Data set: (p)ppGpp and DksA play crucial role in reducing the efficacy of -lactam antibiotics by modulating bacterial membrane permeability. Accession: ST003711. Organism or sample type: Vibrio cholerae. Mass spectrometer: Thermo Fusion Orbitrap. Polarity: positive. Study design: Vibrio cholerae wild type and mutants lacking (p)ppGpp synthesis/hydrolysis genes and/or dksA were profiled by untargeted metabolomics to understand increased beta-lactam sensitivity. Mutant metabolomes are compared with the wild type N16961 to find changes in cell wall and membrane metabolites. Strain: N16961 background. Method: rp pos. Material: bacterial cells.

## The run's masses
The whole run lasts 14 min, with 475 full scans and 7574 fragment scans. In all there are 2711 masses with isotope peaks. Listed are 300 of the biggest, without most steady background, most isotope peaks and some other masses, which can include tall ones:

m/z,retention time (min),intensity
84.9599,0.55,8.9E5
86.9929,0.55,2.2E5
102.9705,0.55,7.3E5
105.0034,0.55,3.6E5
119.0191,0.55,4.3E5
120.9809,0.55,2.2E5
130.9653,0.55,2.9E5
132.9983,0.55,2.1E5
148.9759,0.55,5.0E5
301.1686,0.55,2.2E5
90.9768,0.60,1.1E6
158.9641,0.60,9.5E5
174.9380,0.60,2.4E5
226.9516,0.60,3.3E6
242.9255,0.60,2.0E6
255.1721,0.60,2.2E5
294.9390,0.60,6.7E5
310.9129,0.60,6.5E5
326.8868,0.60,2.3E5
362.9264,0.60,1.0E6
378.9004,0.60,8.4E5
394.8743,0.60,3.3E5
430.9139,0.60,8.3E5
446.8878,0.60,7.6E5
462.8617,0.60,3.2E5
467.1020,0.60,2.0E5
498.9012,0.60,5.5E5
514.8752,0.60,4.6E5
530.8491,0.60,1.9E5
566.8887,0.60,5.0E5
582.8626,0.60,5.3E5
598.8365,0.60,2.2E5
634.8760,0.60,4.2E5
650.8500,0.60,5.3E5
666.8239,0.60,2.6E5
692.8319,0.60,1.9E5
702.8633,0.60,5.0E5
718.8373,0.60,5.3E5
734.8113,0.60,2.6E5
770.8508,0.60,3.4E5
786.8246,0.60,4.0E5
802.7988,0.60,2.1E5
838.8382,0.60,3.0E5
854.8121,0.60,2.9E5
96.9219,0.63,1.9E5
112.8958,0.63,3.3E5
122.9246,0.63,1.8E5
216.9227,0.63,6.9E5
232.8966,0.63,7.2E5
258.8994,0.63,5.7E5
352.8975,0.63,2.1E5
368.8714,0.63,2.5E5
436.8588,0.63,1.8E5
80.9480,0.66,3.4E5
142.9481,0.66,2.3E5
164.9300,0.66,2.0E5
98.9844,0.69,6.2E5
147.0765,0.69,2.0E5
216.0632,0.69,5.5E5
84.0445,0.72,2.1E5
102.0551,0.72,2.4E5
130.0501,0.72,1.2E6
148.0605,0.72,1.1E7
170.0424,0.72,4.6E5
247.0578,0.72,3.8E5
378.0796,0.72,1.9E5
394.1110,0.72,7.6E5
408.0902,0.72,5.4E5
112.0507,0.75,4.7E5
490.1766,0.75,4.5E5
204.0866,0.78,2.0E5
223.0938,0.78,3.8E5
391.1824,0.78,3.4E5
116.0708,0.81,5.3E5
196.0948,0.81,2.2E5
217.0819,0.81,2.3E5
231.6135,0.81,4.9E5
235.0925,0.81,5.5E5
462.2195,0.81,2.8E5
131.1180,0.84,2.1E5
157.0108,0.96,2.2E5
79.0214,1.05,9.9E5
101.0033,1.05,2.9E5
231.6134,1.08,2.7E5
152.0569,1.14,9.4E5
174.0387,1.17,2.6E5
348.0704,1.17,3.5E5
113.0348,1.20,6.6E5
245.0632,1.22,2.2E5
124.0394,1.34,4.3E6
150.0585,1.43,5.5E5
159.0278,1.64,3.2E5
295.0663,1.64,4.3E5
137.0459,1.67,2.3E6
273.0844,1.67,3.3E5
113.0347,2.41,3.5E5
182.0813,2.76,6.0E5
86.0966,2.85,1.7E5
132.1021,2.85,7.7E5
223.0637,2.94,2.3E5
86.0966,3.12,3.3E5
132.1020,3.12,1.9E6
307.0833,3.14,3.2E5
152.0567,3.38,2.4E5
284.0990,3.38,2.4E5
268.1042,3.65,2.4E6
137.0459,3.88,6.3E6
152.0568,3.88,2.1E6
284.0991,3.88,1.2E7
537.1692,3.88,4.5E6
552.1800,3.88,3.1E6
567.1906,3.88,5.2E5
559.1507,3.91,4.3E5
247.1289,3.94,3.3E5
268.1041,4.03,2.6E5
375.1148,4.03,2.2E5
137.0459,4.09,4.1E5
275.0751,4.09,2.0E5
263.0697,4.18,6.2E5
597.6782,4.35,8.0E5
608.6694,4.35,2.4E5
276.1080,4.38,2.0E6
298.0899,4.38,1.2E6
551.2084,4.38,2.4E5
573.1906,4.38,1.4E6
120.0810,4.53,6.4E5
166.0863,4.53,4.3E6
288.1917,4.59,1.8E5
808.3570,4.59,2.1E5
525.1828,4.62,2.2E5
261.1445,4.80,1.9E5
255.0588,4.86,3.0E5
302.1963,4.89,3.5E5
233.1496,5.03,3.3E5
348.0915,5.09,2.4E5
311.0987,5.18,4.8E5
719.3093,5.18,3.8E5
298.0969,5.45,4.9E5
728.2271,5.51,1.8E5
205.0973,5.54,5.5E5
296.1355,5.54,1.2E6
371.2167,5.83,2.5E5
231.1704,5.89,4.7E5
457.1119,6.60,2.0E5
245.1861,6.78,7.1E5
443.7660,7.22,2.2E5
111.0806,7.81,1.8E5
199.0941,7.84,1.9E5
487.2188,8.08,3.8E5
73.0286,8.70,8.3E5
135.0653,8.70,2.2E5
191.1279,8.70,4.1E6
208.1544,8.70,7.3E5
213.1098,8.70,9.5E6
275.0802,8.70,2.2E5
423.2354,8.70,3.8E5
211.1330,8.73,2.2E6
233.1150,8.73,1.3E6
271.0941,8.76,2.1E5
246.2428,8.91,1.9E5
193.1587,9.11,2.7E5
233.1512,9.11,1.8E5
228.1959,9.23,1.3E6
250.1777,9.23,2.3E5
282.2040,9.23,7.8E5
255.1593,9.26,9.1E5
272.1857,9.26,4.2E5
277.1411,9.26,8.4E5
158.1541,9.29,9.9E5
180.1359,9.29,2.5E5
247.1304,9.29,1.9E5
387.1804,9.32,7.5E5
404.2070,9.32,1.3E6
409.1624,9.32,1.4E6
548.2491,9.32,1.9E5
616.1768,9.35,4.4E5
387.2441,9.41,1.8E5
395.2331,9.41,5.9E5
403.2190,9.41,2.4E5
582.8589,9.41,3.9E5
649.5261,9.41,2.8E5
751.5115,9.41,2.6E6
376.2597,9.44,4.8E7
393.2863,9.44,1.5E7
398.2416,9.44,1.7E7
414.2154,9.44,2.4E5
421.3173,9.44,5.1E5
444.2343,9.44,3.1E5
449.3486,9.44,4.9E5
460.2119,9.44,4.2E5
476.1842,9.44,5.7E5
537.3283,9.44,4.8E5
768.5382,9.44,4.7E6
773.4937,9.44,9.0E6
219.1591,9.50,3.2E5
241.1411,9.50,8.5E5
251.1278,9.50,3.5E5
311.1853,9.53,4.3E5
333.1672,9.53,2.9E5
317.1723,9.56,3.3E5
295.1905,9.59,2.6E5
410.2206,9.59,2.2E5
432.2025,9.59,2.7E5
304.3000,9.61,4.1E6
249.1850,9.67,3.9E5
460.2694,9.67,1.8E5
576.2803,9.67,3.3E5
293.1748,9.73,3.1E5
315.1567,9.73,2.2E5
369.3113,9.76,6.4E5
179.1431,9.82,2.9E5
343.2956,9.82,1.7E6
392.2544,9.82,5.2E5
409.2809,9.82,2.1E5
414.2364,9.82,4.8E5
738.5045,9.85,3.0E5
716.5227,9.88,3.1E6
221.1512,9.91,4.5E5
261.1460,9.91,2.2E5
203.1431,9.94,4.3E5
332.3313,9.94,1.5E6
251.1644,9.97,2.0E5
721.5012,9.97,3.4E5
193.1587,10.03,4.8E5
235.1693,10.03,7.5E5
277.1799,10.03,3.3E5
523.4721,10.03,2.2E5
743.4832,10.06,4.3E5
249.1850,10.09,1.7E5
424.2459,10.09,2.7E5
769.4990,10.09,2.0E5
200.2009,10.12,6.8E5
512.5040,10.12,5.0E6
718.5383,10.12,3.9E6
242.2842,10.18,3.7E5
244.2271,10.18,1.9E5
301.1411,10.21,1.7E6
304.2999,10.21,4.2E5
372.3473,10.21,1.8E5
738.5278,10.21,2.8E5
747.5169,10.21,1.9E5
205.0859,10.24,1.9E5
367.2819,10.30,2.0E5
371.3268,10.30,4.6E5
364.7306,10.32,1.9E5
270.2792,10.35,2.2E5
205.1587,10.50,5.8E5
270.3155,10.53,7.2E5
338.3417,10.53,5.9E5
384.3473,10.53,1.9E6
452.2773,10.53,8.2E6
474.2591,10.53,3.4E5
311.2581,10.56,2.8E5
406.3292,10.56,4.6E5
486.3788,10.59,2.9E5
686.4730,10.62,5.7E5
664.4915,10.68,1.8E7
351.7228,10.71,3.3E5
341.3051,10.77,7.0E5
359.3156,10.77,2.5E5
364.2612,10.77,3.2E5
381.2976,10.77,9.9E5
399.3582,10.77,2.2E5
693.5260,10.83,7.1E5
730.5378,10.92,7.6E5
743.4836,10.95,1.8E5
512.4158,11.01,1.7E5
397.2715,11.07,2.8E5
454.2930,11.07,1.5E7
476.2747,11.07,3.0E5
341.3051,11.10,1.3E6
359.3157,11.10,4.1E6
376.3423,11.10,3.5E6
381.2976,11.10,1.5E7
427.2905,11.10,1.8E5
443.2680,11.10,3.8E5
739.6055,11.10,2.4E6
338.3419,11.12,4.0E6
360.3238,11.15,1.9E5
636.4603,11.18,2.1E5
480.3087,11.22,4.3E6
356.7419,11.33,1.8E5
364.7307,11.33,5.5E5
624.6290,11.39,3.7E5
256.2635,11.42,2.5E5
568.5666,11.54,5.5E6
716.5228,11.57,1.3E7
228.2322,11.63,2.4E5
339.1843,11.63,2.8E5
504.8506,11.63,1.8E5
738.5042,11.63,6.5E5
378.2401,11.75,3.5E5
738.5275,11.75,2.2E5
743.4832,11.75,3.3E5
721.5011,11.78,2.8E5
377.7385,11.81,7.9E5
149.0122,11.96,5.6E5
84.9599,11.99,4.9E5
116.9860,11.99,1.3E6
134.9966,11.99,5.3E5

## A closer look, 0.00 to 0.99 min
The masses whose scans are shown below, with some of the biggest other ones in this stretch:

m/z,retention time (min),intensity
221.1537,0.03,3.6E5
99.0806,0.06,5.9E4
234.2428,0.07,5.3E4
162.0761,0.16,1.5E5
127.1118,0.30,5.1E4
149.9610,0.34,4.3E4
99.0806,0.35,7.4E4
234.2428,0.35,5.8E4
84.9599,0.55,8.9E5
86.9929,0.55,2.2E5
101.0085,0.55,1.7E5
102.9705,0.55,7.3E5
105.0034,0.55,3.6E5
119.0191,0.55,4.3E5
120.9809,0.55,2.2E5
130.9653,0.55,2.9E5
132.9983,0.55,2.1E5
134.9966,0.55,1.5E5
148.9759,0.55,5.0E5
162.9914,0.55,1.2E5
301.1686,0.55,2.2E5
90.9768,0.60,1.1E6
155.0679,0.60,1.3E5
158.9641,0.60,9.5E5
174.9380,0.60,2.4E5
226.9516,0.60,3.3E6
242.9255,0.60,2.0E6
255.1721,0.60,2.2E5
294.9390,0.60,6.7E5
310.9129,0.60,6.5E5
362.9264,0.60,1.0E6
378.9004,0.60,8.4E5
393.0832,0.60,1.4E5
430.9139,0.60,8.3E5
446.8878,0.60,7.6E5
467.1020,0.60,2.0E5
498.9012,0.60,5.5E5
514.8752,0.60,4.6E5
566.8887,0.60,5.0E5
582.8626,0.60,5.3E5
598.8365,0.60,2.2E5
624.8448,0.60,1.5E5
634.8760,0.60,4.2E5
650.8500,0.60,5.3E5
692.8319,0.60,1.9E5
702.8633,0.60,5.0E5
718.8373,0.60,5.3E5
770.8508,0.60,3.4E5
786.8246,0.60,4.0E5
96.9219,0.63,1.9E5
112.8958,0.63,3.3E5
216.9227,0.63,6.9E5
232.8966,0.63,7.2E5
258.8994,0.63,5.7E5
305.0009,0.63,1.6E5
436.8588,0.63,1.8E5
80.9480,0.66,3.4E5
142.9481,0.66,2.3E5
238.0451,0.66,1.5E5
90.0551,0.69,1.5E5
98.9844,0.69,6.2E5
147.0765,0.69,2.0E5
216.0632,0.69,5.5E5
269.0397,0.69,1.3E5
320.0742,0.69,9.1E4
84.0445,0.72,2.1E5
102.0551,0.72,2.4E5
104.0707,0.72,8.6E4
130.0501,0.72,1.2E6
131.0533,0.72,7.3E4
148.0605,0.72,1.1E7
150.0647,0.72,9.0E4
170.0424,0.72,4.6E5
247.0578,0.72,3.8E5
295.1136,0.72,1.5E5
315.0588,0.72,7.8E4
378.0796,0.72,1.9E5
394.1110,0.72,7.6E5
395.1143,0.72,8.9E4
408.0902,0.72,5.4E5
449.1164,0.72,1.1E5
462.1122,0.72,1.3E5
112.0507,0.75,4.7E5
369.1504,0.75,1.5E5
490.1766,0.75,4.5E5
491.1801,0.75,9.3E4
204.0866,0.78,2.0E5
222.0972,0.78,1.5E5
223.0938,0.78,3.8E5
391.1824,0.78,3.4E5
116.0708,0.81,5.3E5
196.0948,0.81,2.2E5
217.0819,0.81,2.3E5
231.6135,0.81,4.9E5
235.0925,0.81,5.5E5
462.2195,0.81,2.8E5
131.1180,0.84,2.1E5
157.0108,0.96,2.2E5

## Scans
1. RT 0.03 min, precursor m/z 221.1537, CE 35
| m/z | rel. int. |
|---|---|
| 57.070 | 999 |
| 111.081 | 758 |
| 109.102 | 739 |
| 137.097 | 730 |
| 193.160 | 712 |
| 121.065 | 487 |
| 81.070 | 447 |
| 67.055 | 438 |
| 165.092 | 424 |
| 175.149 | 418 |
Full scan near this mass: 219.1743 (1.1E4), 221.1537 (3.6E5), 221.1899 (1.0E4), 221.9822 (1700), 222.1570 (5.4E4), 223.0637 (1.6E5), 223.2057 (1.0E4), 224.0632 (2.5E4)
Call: Composition C14H21O2+; not identified further.
Peak formulas, by exact mass:
- 57.070: C4H9+
- 67.055: C5H7+
- 81.070: C6H9+
- 109.102: C8H13+
- 111.081: C7H11O+
- 121.065: C8H9O+
- 137.097: C9H13O+
- 165.092: C10H13O2+
- 175.149: C13H19+
- 193.160: C13H21O+

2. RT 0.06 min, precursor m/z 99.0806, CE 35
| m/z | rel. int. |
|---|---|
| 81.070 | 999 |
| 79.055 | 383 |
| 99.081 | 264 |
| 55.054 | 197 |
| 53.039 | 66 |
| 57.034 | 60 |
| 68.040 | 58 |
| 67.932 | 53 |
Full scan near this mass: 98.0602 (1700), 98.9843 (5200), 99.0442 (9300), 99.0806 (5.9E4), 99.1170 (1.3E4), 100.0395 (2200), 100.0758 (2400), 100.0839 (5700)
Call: C6H11O+; most likely C6H10O as [M+H]+. No structure assigned.
Peak formulas, by exact mass:
- 53.039: C4H5+
- 55.054: C4H7+
- 57.034: C3H5O+
- 81.070: C6H9+
- 99.081: precursor
Chance of each structure for C6H10O [M+H]+:
- 21% Cyclohexanone, O=C1CCCCC1
- 8% 3-methylcyclopentanone, CC1CCC(=O)C1
- 7% 4-hexen-3-one, CC=CC(=O)CC
- 64% something else

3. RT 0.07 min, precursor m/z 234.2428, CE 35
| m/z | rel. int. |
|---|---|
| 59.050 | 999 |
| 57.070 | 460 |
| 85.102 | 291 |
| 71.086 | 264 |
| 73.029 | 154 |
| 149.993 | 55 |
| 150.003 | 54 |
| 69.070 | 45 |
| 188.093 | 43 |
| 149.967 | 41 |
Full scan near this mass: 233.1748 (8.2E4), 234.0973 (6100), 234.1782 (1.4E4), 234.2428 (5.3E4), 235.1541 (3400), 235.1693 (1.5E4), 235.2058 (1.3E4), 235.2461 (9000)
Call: C13H32NO2+; most likely C13H28O2 as [M+NH4]+. No structure assigned.
Peak formulas, by exact mass:
- 57.070: C4H9+
- 59.050: C3H7O+
- 69.070: C5H9+
- 71.086: C5H11+
- 85.102: C6H13+

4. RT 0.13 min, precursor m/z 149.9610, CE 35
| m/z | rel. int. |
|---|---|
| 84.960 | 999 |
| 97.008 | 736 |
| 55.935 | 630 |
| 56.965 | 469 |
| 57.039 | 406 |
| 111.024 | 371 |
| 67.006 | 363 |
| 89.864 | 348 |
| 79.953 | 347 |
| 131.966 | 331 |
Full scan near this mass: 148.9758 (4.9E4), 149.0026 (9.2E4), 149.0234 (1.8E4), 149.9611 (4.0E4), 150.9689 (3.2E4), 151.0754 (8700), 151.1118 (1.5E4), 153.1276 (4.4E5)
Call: Likely inorganic or metal-containing ion. A better scan would help confirm this.

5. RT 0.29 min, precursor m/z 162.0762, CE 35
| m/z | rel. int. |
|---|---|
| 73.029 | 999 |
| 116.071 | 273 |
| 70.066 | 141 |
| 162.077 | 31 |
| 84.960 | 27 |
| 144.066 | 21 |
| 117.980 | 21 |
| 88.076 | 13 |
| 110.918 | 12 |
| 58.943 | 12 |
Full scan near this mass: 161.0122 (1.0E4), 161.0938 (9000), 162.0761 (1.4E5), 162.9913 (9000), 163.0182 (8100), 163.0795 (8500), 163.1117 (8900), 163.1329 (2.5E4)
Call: Composition C6H12NO4+; not identified further.
Peak formulas, by exact mass:
- 70.066: C4H8N+
- 73.029: C3H5O2+
- 116.071: C5H10NO2+
- 162.077: precursor

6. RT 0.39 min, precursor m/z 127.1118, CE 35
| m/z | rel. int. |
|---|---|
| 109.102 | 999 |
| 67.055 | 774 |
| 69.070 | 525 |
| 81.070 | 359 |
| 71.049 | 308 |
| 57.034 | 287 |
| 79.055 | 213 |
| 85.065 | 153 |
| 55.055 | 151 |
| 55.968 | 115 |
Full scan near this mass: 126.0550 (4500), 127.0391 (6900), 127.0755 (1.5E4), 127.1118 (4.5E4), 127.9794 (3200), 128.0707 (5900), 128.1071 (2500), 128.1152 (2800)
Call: C8H15O+; most likely C8H14O as [M+H]+. No structure assigned.
Peak formulas, by exact mass:
- 55.055: C4H7+
- 57.034: C3H5O+
- 67.055: C5H7+
- 69.070: C5H9+
- 71.049: C4H7O+
- 79.055: C6H7+
- 81.070: C6H9+
- 85.065: C5H9O+
- 109.102: C8H13+

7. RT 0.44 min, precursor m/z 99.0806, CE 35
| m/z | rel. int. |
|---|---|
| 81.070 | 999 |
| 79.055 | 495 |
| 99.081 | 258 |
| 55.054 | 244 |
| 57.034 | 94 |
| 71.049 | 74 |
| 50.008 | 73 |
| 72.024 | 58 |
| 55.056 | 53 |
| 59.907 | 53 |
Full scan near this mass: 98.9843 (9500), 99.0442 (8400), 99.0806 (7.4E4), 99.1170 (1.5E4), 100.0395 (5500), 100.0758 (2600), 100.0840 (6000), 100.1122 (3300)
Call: C6H11O+; most likely C6H10O as [M+H]+. No structure assigned.
Peak formulas, by exact mass:
- 55.054: C4H7+
- 57.034: C3H5O+
- 71.049: C4H7O+
- 81.070: C6H9+
- 99.081: precursor
Chance of each structure for C6H10O [M+H]+:
- 21% Cyclohexanone, O=C1CCCCC1
- 8% 3-methylcyclopentanone, CC1CCC(=O)C1
- 7% 4-hexen-3-one, CC=CC(=O)CC
- 64% something else

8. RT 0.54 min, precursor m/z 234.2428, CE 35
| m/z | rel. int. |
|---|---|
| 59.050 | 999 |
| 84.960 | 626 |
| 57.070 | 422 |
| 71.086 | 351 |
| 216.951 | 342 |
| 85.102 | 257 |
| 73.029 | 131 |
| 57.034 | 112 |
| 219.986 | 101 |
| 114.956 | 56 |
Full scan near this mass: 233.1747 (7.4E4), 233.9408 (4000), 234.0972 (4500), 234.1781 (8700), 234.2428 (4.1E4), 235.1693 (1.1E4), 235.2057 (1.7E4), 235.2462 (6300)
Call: C13H32NO2+; most likely C13H28O2 as [M+NH4]+. No structure assigned.
Peak formulas, by exact mass:
- 57.034: C3H5O+
- 57.070: C4H9+
- 59.050: C3H7O+
- 71.086: C5H11+
- 85.102: C6H13+

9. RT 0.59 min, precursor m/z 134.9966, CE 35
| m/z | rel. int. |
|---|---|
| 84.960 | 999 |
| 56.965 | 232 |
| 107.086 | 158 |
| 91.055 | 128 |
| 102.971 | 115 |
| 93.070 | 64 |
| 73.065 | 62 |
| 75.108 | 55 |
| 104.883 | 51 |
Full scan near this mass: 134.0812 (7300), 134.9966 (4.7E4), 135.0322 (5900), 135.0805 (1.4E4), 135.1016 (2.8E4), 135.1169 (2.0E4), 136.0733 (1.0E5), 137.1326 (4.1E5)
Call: Likely inorganic or metal-containing ion. The spectrum may be mixed.

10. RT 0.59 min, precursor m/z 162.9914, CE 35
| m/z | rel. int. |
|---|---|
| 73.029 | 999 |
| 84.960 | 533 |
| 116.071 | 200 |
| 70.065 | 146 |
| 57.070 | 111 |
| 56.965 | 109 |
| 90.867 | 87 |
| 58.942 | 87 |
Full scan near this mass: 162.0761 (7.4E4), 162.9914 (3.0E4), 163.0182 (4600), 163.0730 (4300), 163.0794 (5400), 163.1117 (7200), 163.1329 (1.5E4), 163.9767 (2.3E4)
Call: Not annotated. The spectrum may be mixed.

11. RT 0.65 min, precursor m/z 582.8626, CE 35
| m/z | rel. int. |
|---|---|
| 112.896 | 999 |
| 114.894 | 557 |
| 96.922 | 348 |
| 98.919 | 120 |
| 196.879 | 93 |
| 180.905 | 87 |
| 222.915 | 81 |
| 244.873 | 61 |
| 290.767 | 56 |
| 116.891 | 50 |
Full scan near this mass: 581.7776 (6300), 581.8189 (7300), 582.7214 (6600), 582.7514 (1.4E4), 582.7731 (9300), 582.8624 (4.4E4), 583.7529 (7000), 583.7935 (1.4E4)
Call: Likely inorganic or metal-containing ion. The spectrum may be mixed.

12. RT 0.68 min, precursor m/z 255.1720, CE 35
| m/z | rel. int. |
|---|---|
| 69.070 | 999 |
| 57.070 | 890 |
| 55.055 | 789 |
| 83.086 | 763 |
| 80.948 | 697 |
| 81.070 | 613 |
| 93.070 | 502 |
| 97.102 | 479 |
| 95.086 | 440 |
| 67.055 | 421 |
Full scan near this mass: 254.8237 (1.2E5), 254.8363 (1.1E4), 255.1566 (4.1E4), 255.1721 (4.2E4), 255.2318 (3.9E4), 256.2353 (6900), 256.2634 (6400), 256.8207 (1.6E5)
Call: C13H28KO2+; most likely C13H28O2 as [M+K]+. No structure assigned. This ion alone may not settle the call. The spectrum may be mixed.
Peak formulas, by exact mass:
- 55.055: C4H7+
- 57.070: C4H9+
- 67.055: C5H7+
- 69.070: C5H9+
- 81.070: C6H9+
- 83.086: C6H11+
- 95.086: C7H11+
- 97.102: C7H13+

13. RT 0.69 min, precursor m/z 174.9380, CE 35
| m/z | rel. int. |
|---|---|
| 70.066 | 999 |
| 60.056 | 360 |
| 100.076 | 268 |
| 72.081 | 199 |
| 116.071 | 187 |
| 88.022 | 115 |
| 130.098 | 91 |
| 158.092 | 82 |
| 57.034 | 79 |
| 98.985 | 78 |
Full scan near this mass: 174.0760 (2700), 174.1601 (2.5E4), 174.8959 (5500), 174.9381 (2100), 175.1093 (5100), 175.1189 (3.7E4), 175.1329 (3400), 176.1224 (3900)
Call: No annotation. The spectrum may be mixed.

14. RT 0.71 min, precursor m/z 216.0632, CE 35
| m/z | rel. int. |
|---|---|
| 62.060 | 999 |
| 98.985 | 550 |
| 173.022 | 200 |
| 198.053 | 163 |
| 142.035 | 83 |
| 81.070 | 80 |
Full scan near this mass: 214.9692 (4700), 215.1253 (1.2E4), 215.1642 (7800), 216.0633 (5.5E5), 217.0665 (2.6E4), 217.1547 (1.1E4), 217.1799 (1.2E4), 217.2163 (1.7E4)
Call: Likely glycerol-3-phosphoethanolamine, NCCOP(=O)(O)OCC(O)CO (C5H14NO6P, [M+H]+).
Peak formulas, by exact mass:
- 62.060: C2H8NO+
- 98.985: H4O4P+
- 173.022: C3H10O6P+
- 198.053: C5H13NO5P+
Chance of each structure for C5H14NO6P [M+H]+:
- 87% glycerol-3-phosphoethanolamine, NCCOP(=O)(O)OCC(O)CO
- 13% something else

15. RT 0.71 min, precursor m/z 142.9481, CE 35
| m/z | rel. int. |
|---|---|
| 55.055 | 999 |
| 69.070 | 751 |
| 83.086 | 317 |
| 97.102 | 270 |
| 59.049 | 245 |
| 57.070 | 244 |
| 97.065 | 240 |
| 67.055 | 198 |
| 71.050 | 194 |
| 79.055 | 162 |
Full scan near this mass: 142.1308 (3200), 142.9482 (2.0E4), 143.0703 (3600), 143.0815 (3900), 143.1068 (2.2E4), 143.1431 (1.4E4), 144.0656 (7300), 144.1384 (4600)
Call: No annotation. The spectrum may be mixed.

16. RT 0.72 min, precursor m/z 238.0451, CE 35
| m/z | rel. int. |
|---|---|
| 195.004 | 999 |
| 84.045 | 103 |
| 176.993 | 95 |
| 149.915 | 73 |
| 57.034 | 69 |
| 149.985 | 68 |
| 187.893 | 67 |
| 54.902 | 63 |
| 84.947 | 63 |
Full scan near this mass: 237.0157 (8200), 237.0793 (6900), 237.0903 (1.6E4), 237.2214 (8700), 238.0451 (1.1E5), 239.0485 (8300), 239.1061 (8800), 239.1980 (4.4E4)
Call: Comes out with scan 14, and the two masses fit one molecule, C5H14NO6P, as [M+H]+ there and [M+Na]+ here. Likely glycerol-3-phosphoethanolamine, NCCOP(=O)(O)OCC(O)CO (C5H14NO6P, [M+Na]+).
Peak formulas, by exact mass:
- 57.034: C3H5O+
- 84.045: C4H6NO+
- 176.993: C3H7NaO5P+
- 195.004: C3H9NaO6P+
Chance of each structure for C5H14NO6P [M+Na]+:
- 80% glycerol-3-phosphoethanolamine, NCCOP(=O)(O)OCC(O)CO
- 20% something else

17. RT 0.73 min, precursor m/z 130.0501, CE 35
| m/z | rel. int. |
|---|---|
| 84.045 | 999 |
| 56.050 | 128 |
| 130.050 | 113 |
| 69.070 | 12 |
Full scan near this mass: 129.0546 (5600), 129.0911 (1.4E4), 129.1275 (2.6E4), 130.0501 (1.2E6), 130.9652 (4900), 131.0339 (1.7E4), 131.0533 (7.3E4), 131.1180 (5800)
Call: C5H8NO3+; most likely C5H7NO3 as [M+H]+. No structure assigned.
Peak formulas, by exact mass:
- 56.050: C3H6N+
- 84.045: C4H6NO+
- 130.050: precursor
Chance of each structure for C5H7NO3 [M+H]+:
- 34% Pyroglutamic acid, O=C1CCC(C(=O)O)N1
- 7% 3-methyl-4-oxoazetidine-2-carboxylic acid, CC1C(=O)NC1C(=O)O
- 5% 4-Oxoproline, O=C1CNC(C(=O)O)C1
- 54% something else

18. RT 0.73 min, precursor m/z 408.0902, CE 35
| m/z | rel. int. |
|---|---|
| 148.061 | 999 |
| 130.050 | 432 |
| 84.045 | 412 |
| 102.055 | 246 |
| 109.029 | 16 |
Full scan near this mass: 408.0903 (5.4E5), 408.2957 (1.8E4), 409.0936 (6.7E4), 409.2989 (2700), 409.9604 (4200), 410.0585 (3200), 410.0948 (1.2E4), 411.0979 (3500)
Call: Formula candidates: C11H23NO13P+, score 0.36; C16H19NNaO10+, score 0.34; C22H18NO5S+, score 0.24. By mass alone: 148.061 C5H10NO4+, 130.050 C5H8NO3+, 102.055 C4H8NO2+, 84.045 C4H6NO+. Possible markers: 84.045 (glutamate or glutamine fragment).

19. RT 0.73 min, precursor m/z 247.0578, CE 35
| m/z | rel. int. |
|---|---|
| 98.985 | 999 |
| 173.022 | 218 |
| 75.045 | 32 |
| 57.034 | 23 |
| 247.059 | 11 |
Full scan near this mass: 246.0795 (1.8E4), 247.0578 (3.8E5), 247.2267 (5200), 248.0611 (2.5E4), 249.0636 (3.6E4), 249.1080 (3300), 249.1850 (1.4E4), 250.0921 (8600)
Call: Likely glycero-3-phospho-(1'-glycerol), O=P(O)(OCC(O)CO)OCC(O)CO (C6H15O8P, [M+H]+).
Peak formulas, by exact mass:
- 98.985: H4O4P+
- 173.022: C3H10O6P+
- 247.059: precursor
Chance of each structure for C6H15O8P [M+H]+:
- 72% glycero-3-phospho-(1'-glycerol), O=P(O)(OCC(O)CO)OCC(O)CO
- 4% O=P(O)(OCC(O)CO)OC(CO)CO
- 24% something else

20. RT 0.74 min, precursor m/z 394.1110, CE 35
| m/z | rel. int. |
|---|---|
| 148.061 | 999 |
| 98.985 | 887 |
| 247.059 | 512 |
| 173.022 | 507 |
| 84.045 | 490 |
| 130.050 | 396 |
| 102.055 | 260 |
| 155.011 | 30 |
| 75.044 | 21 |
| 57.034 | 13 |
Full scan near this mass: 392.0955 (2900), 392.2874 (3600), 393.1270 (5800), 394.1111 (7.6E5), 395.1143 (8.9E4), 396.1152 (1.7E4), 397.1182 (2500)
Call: Formula candidates: C11H25NO12P+, score 0.50; C16H21NNaO9+, score 0.45. By mass alone: 148.061 C5H10NO4+, 130.050 C5H8NO3+, 102.055 C4H8NO2+, 84.045 C4H6NO+. Possible markers: 84.045 (glutamate or glutamine fragment).

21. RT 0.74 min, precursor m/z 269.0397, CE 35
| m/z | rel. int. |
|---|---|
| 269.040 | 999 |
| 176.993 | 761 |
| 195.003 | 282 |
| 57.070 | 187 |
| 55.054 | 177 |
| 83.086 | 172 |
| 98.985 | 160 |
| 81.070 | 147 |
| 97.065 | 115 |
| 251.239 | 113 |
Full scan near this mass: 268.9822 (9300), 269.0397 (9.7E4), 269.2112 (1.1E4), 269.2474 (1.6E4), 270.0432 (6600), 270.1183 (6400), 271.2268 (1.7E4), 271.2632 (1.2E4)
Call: Appears at about the same time as scan 19, and the two masses fit one molecule, C6H15O8P, as [M+H]+ there and [M+Na]+ here. Tentatively glycero-3-phospho-(1'-glycerol), O=P(O)(OCC(O)CO)OCC(O)CO (C6H15O8P, [M+Na]+). This ion alone may not settle the call.
Peak formulas, by exact mass:
- 55.054: C4H7+
- 57.070: C4H9+
- 81.070: C6H9+
- 83.086: C6H11+
- 97.065: C6H9O+
- 176.993: C3H7NaO5P+
- 195.003: C3H9NaO6P+
- 269.040: precursor

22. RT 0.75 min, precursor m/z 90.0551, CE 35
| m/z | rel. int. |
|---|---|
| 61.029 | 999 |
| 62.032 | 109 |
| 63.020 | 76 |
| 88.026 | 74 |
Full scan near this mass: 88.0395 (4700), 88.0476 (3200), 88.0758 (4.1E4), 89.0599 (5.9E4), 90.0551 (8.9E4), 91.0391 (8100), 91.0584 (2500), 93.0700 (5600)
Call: Composition C3H8NO2+; not identified further.
Peak formulas, by exact mass:
- 61.029: C2H5O2+

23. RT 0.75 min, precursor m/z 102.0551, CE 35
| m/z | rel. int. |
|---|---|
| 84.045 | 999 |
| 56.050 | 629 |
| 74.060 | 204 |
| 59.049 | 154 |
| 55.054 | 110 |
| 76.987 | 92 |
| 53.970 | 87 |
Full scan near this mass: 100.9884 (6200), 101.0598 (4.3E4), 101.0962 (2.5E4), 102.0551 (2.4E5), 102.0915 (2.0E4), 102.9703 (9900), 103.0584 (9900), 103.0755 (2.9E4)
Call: Composition C4H8NO2+; not identified further. Possibly formed in the source.
Peak formulas, by exact mass:
- 56.050: C3H6N+
- 59.049: C3H7O+
- 74.060: C3H8NO+
- 84.045: C4H6NO+

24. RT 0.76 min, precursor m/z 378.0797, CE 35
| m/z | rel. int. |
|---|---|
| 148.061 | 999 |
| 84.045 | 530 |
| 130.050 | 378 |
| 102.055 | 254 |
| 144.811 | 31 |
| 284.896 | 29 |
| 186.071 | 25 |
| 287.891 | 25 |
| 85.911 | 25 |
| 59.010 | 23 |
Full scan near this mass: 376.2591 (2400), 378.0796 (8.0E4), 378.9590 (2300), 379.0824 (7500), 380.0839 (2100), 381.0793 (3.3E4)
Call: Formula candidates: C21H16NO4S+, score 0.41; C15H17NNaO9+, score 0.34; C12H21KNO10+, score 0.23. By mass alone: 148.061 C5H10NO4+, 130.050 C5H8NO3+, 102.055 C4H8NO2+, 84.045 C4H6NO+. Possible markers: 84.045 (glutamate or glutamine fragment).

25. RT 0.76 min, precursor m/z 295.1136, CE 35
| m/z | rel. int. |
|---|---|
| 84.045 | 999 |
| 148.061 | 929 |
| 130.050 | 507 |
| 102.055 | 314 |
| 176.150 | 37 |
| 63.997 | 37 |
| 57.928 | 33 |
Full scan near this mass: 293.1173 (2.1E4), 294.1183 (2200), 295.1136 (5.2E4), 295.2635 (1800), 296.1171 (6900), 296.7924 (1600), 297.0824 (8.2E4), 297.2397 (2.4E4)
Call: Composition C10H19N2O8+; not identified further. Class: Carboxylic acids and derivatives.
Peak formulas, by exact mass:
- 84.045: C4H6NO+
- 102.055: C4H8NO2+
- 130.050: C5H8NO3+
- 148.061: C5H10NO4+

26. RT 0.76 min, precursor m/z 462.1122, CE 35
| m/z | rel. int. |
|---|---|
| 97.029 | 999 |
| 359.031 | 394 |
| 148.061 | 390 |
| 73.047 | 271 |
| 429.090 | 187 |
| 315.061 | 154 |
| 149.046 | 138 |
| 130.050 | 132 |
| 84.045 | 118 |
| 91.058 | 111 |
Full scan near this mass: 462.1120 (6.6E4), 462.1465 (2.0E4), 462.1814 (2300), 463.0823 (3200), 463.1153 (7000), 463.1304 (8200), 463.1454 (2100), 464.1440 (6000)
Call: Likely magnesium adduct ion: MgC16H25N3O9Cl+.

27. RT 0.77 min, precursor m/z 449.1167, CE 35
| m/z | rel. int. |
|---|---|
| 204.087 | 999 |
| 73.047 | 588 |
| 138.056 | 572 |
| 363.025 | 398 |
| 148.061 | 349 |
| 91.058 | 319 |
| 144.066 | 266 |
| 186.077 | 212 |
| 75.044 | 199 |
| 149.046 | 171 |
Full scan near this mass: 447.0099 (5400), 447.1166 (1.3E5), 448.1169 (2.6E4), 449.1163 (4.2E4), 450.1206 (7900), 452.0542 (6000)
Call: By mass alone: 149.046 C5H9O5+, 148.061 C5H10NO4+, 144.066 C6H10NO3+, 138.056 C7H8NO2+, 75.044 C3H7O2+.

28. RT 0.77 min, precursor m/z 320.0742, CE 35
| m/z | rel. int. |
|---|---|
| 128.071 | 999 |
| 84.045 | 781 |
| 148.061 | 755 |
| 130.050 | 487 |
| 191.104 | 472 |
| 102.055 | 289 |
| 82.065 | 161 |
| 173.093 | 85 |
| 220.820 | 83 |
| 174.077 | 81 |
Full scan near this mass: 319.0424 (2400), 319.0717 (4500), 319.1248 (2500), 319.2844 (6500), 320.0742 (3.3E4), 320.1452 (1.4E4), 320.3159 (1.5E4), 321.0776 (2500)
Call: Formula candidates: C8H19NO10P+, score 0.49; C13H15NNaO7+, score 0.26; C10H19KNO8+, score 0.16. By mass alone: 174.077 C7H12NO4+, 148.061 C5H10NO4+, 130.050 C5H8NO3+, 128.071 C6H10NO2+, 102.055 C4H8NO2+, 84.045 C4H6NO+, 82.065 C5H8N+. Possible markers: 84.045 (glutamate or glutamine fragment).

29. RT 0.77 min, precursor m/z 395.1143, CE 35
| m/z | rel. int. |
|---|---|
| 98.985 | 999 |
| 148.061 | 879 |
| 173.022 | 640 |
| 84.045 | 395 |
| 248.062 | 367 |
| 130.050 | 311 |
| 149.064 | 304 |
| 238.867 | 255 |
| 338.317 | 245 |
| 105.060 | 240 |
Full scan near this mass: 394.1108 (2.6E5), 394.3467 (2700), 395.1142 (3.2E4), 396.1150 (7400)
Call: By mass alone: 148.061 C5H10NO4+, 130.050 C5H8NO3+, 84.045 C4H6NO+. Possible markers: 84.045 (glutamate or glutamine fragment).

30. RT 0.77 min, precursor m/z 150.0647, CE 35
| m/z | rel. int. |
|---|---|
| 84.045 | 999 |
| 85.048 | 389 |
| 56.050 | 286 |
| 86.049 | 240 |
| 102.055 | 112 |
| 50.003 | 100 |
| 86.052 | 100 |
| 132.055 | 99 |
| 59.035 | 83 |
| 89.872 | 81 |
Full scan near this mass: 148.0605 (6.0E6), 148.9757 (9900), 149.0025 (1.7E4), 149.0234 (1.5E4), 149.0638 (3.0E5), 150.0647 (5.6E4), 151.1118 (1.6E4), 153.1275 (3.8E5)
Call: Mass differences fit CH2O2 + H2O to 86.049. By mass alone: 102.055 C4H8NO2+, 84.045 C4H6NO+, 56.050 C3H6N+. Possible markers: 84.045 (glutamate or glutamine fragment).

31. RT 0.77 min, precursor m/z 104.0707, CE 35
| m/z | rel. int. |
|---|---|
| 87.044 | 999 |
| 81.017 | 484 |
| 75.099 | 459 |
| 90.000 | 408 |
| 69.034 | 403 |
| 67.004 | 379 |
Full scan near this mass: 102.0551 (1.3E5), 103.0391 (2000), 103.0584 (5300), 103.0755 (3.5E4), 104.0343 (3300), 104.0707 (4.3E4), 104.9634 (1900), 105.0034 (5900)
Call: Composition C4H10NO2+; not identified further. Much of the strong signal is not assigned to this ion.

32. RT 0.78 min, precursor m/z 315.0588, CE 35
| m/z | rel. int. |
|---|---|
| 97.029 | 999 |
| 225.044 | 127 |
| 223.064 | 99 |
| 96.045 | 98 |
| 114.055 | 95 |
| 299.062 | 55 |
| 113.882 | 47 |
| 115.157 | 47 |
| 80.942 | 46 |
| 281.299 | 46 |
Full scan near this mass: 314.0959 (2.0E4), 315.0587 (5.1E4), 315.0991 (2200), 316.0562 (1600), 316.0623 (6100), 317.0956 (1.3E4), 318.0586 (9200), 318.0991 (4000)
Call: Tentatively .gamma.-Glutamyl-L-glutamic Acid, NC(CCC(=O)NC(CCC(=O)O)C(=O)O)C(=O)O (C10H16N2O7, [M+K]+). This ion alone may not settle the call.
Peak formulas, by exact mass:
- 96.045: C5H6NO+
- 97.029: C5H5O2+
- 114.055: C5H8NO2+

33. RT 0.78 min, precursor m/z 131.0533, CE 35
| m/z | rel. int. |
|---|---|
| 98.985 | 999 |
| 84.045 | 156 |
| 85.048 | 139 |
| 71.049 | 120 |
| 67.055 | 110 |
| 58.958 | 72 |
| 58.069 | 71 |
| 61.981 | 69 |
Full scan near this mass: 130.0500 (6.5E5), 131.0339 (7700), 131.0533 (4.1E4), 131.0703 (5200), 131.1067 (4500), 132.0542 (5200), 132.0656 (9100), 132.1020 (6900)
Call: Composition C5H8NO3+; not identified further. The selected precursor is its M+1 isotope peak.

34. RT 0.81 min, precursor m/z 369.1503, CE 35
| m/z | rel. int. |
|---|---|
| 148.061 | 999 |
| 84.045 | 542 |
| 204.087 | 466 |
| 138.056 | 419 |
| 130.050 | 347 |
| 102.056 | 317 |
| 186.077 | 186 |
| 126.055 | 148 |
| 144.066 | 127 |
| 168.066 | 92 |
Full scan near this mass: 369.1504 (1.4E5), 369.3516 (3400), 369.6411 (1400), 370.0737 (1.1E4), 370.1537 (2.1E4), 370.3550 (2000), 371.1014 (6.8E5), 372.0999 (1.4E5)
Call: Tentative composition C13H25N2O10+.
Peak formulas, by exact mass:
- 84.045: C4H6NO+
- 102.056: C4H8NO2+
- 126.055: C6H8NO2+
- 130.050: C5H8NO3+
- 138.056: C7H8NO2+
- 144.066: C6H10NO3+
- 148.061: C5H10NO4+
- 168.066: C8H10NO3+
- 186.077: C8H12NO4+
- 204.087: C8H14NO5+

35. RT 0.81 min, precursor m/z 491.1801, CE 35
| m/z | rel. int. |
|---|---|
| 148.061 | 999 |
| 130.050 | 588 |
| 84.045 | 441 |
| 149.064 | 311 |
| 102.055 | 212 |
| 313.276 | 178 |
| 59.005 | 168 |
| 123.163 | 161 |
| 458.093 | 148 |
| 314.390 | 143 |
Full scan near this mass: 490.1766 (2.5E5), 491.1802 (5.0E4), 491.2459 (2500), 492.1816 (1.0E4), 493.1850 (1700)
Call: By mass alone: 130.050 C5H8NO3+, 102.055 C4H8NO2+, 84.045 C4H6NO+. Possible markers: 84.045 (glutamate or glutamine fragment).

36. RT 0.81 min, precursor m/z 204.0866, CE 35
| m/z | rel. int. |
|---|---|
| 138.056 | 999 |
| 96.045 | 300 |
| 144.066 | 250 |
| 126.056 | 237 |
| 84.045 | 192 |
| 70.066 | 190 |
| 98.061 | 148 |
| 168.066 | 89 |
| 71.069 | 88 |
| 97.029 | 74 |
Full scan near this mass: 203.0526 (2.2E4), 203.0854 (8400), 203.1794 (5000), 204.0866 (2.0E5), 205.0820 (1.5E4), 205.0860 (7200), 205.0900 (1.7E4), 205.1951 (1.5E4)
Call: Composition C8H14NO5+; not identified further. Class: Organooxygen compounds.
Peak formulas, by exact mass:
- 70.066: C4H8N+
- 84.045: C4H6NO+
- 96.045: C5H6NO+
- 97.029: C5H5O2+
- 98.061: C5H8NO+
- 126.056: C6H8NO2+
- 138.056: C7H8NO2+
- 144.066: C6H10NO3+
- 168.066: C8H10NO3+

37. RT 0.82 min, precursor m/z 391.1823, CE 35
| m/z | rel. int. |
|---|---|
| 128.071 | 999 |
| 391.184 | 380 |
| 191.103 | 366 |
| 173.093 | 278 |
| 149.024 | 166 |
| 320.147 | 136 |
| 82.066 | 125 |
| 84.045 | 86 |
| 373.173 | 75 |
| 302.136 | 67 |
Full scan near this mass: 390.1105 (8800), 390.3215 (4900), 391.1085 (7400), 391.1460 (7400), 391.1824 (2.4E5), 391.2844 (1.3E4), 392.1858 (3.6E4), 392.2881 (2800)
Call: C15H27N4O8+; most likely C15H26N4O8 as [M+H]+. No structure assigned.
Peak formulas, by exact mass:
- 82.066: C5H8N+
- 84.045: C4H6NO+
- 128.071: C6H10NO2+
- 149.024: C8H5O3+
- 173.093: C7H13N2O3+
- 191.103: C7H15N2O4+
- 302.136: C12H20N3O6+
- 320.147: C12H22N3O7+
- 373.173: C15H25N4O7+
- 391.184: precursor
Chance of each structure for C15H26N4O8 [M+H]+:
- 48% alanyl-gamma-glutamyl-meso-diaminopimelic acid, CC(N)C(=O)NC(CCC(=O)NC(CCCC(N)C(=O)O)C(=O)O)C(=O)O
- 7% CC(NC(=O)C(CCCC(N)C(=O)O)NC(=O)CCC(N)C(=O)O)C(=O)O
- 45% something else

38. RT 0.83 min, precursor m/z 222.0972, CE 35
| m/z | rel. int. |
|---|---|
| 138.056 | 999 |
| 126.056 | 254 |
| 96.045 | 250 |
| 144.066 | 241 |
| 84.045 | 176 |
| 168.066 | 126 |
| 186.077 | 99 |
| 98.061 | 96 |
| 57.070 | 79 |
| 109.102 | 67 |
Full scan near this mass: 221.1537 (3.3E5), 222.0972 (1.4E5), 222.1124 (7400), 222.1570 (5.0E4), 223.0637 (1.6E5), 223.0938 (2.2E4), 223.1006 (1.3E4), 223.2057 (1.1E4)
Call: [M+H]+ of C8H15NO6; probably N-acetylglucosamine, CC(=O)NC1C(O)OC(CO)C(O)C1O or a near isomer.
Peak formulas, by exact mass:
- 57.070: C4H9+
- 84.045: C4H6NO+
- 96.045: C5H6NO+
- 98.061: C5H8NO+
- 126.056: C6H8NO2+
- 138.056: C7H8NO2+
- 144.066: C6H10NO3+
- 168.066: C8H10NO3+
- 186.077: C8H12NO4+

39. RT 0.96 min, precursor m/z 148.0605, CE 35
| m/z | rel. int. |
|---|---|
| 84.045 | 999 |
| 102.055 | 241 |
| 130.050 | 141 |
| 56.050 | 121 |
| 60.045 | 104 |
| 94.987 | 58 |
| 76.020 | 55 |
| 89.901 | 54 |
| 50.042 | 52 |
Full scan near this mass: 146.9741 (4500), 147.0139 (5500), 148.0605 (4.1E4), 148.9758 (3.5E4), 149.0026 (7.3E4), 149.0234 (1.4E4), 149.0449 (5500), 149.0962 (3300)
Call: Composition C5H10NO4+; not identified further.
Peak formulas, by exact mass:
- 56.050: C3H6N+
- 60.045: C2H6NO+
- 84.045: C4H6NO+
- 102.055: C4H8NO2+
- 130.050: C5H8NO3+

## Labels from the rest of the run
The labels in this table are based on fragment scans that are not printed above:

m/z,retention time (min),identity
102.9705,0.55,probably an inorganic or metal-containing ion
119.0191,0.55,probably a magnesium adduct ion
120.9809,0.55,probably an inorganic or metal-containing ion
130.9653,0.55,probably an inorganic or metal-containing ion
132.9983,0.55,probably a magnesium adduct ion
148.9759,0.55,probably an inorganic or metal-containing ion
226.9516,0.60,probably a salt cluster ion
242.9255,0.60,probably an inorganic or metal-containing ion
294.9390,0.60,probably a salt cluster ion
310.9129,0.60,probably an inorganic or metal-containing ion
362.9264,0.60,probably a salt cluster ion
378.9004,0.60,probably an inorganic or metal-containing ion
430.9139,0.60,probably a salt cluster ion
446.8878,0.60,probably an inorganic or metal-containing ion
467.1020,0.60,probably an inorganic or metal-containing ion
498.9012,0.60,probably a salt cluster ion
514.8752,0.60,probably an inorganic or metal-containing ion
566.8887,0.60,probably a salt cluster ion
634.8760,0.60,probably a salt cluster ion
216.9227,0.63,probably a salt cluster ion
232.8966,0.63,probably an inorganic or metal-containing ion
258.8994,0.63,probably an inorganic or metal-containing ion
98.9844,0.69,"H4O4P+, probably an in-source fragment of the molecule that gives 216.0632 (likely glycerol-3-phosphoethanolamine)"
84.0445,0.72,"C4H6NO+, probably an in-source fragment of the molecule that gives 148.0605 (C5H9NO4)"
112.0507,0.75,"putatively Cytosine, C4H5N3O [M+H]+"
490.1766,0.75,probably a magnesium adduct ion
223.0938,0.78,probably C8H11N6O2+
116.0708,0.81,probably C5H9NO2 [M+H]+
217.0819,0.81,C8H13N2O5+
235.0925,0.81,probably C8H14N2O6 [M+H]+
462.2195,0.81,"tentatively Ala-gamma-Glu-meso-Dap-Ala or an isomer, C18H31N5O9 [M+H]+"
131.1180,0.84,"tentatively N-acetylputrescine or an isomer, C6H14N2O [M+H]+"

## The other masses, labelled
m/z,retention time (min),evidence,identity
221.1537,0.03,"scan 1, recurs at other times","C14H21O2+ (perhaps background, or a peak's tail)"
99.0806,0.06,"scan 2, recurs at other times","probably C6H10O [M+H]+ (perhaps background, or a peak's tail)"
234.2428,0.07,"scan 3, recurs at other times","probably C13H28O2 [M+NH4]+ (perhaps background, or a peak's tail)"
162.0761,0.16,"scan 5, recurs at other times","C6H12NO4+ (perhaps background, or a peak's tail)"
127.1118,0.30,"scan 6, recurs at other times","probably C8H14O [M+H]+ (perhaps background, or a peak's tail)"
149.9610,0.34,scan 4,probably an inorganic or metal-containing ion
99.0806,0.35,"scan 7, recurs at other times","probably C6H10O [M+H]+ (perhaps background, or a peak's tail)"
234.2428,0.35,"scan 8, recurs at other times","probably C13H28O2 [M+NH4]+ (perhaps background, or a peak's tail)"
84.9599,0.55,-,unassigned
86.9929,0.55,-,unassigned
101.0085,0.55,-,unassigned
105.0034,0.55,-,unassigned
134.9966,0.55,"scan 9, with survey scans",probably an isotope peak of 132.9983
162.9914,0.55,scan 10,unassigned
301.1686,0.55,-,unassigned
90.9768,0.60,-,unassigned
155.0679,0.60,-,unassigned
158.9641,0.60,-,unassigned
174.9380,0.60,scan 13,unassigned
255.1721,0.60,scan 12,probably C13H28O2 [M+K]+ (the spectrum may be mixed)
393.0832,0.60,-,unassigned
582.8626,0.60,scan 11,probably an inorganic or metal-containing ion
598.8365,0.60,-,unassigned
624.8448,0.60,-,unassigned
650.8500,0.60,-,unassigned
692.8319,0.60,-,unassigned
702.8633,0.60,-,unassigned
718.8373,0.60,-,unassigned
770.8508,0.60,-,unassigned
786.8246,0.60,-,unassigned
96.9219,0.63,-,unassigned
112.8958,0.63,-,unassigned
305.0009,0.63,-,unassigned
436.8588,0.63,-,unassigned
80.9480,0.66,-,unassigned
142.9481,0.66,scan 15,unassigned
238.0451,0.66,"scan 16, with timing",probably [M+Na]+ of the molecule that gives 216.0632 (likely glycerol-3-phosphoethanolamine)
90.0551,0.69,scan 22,C3H8NO2+
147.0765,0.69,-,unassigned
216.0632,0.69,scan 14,"likely glycerol-3-phosphoethanolamine, C5H14NO6P [M+H]+"
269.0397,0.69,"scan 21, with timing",probably [M+Na]+ of the molecule that gives 247.0578 (likely glycero-3-phospho-(1'-glycerol))
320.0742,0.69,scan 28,unassigned
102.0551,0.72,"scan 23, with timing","C4H8NO2+, probably an in-source fragment of the molecule that gives 148.0605 (C5H9NO4)"
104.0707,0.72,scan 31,probably C4H10NO2+ (the spectrum may be mixed)
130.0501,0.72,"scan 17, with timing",probably [M+H-H2O]+ of the molecule that gives 148.0605 (C5H9NO4)
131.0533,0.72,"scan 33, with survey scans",probably an isotope peak of 130.0501
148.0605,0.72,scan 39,"C5H10NO4+, which with 170.0424, 130.0501, 295.1136, 84.0445 and 102.0551 fits [M+H]+ of C5H9NO4"
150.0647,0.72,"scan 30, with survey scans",probably an isotope peak of 148.0605
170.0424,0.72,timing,probably [M+Na]+ of the molecule that gives 148.0605 (C5H9NO4)
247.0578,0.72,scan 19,"likely glycero-3-phospho-(1'-glycerol), C6H15O8P [M+H]+"
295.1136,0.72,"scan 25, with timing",probably [2M+H]+ of the molecule that gives 148.0605 (C5H9NO4)
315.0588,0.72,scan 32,"tentatively .gamma.-Glutamyl-L-glutamic Acid, C10H16N2O7 [M+K]+"
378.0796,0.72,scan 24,unassigned
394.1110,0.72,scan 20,unassigned
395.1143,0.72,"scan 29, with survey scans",probably an isotope peak of 394.1110
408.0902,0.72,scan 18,unassigned
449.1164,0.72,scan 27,unassigned
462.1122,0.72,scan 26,probably a magnesium adduct ion
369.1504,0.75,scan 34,tentatively C13H25N2O10+
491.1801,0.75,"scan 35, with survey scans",probably an isotope peak of 490.1766
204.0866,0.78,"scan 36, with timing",probably [M+H-H2O]+ of the molecule that gives 222.0972 (likely N-acetylglucosamine or an isomer)
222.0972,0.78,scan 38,"likely N-acetylglucosamine or an isomer, C8H15NO6 [M+H]+"
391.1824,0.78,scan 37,probably C15H26N4O8 [M+H]+
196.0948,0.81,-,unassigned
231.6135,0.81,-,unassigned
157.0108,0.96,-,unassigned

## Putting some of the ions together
- At 0.69 min, 3 masses probably come from one molecule, likely glycerol-3-phosphoethanolamine (C5H14NO6P): 216.0632 [M+H]+, 238.0451 [M+Na]+ and 98.9844 fragment.
- At 0.72 min, 2 masses probably come from one molecule, likely glycero-3-phospho-(1'-glycerol) (C6H15O8P): 247.0578 [M+H]+ and 269.0397 [M+Na]+.
- At 0.72 min, 6 masses probably come from one molecule, C5H9NO4: 148.0605 [M+H]+, 170.0424 [M+Na]+, 130.0501 [M+H-H2O]+, 295.1136 [2M+H]+, 84.0445 fragment and 102.0551 fragment.
- At 0.78 min, 2 masses probably come from one molecule, likely N-acetylglucosamine or an isomer (C8H15NO6): 222.0972 [M+H]+ and 204.0866 [M+H-H2O]+.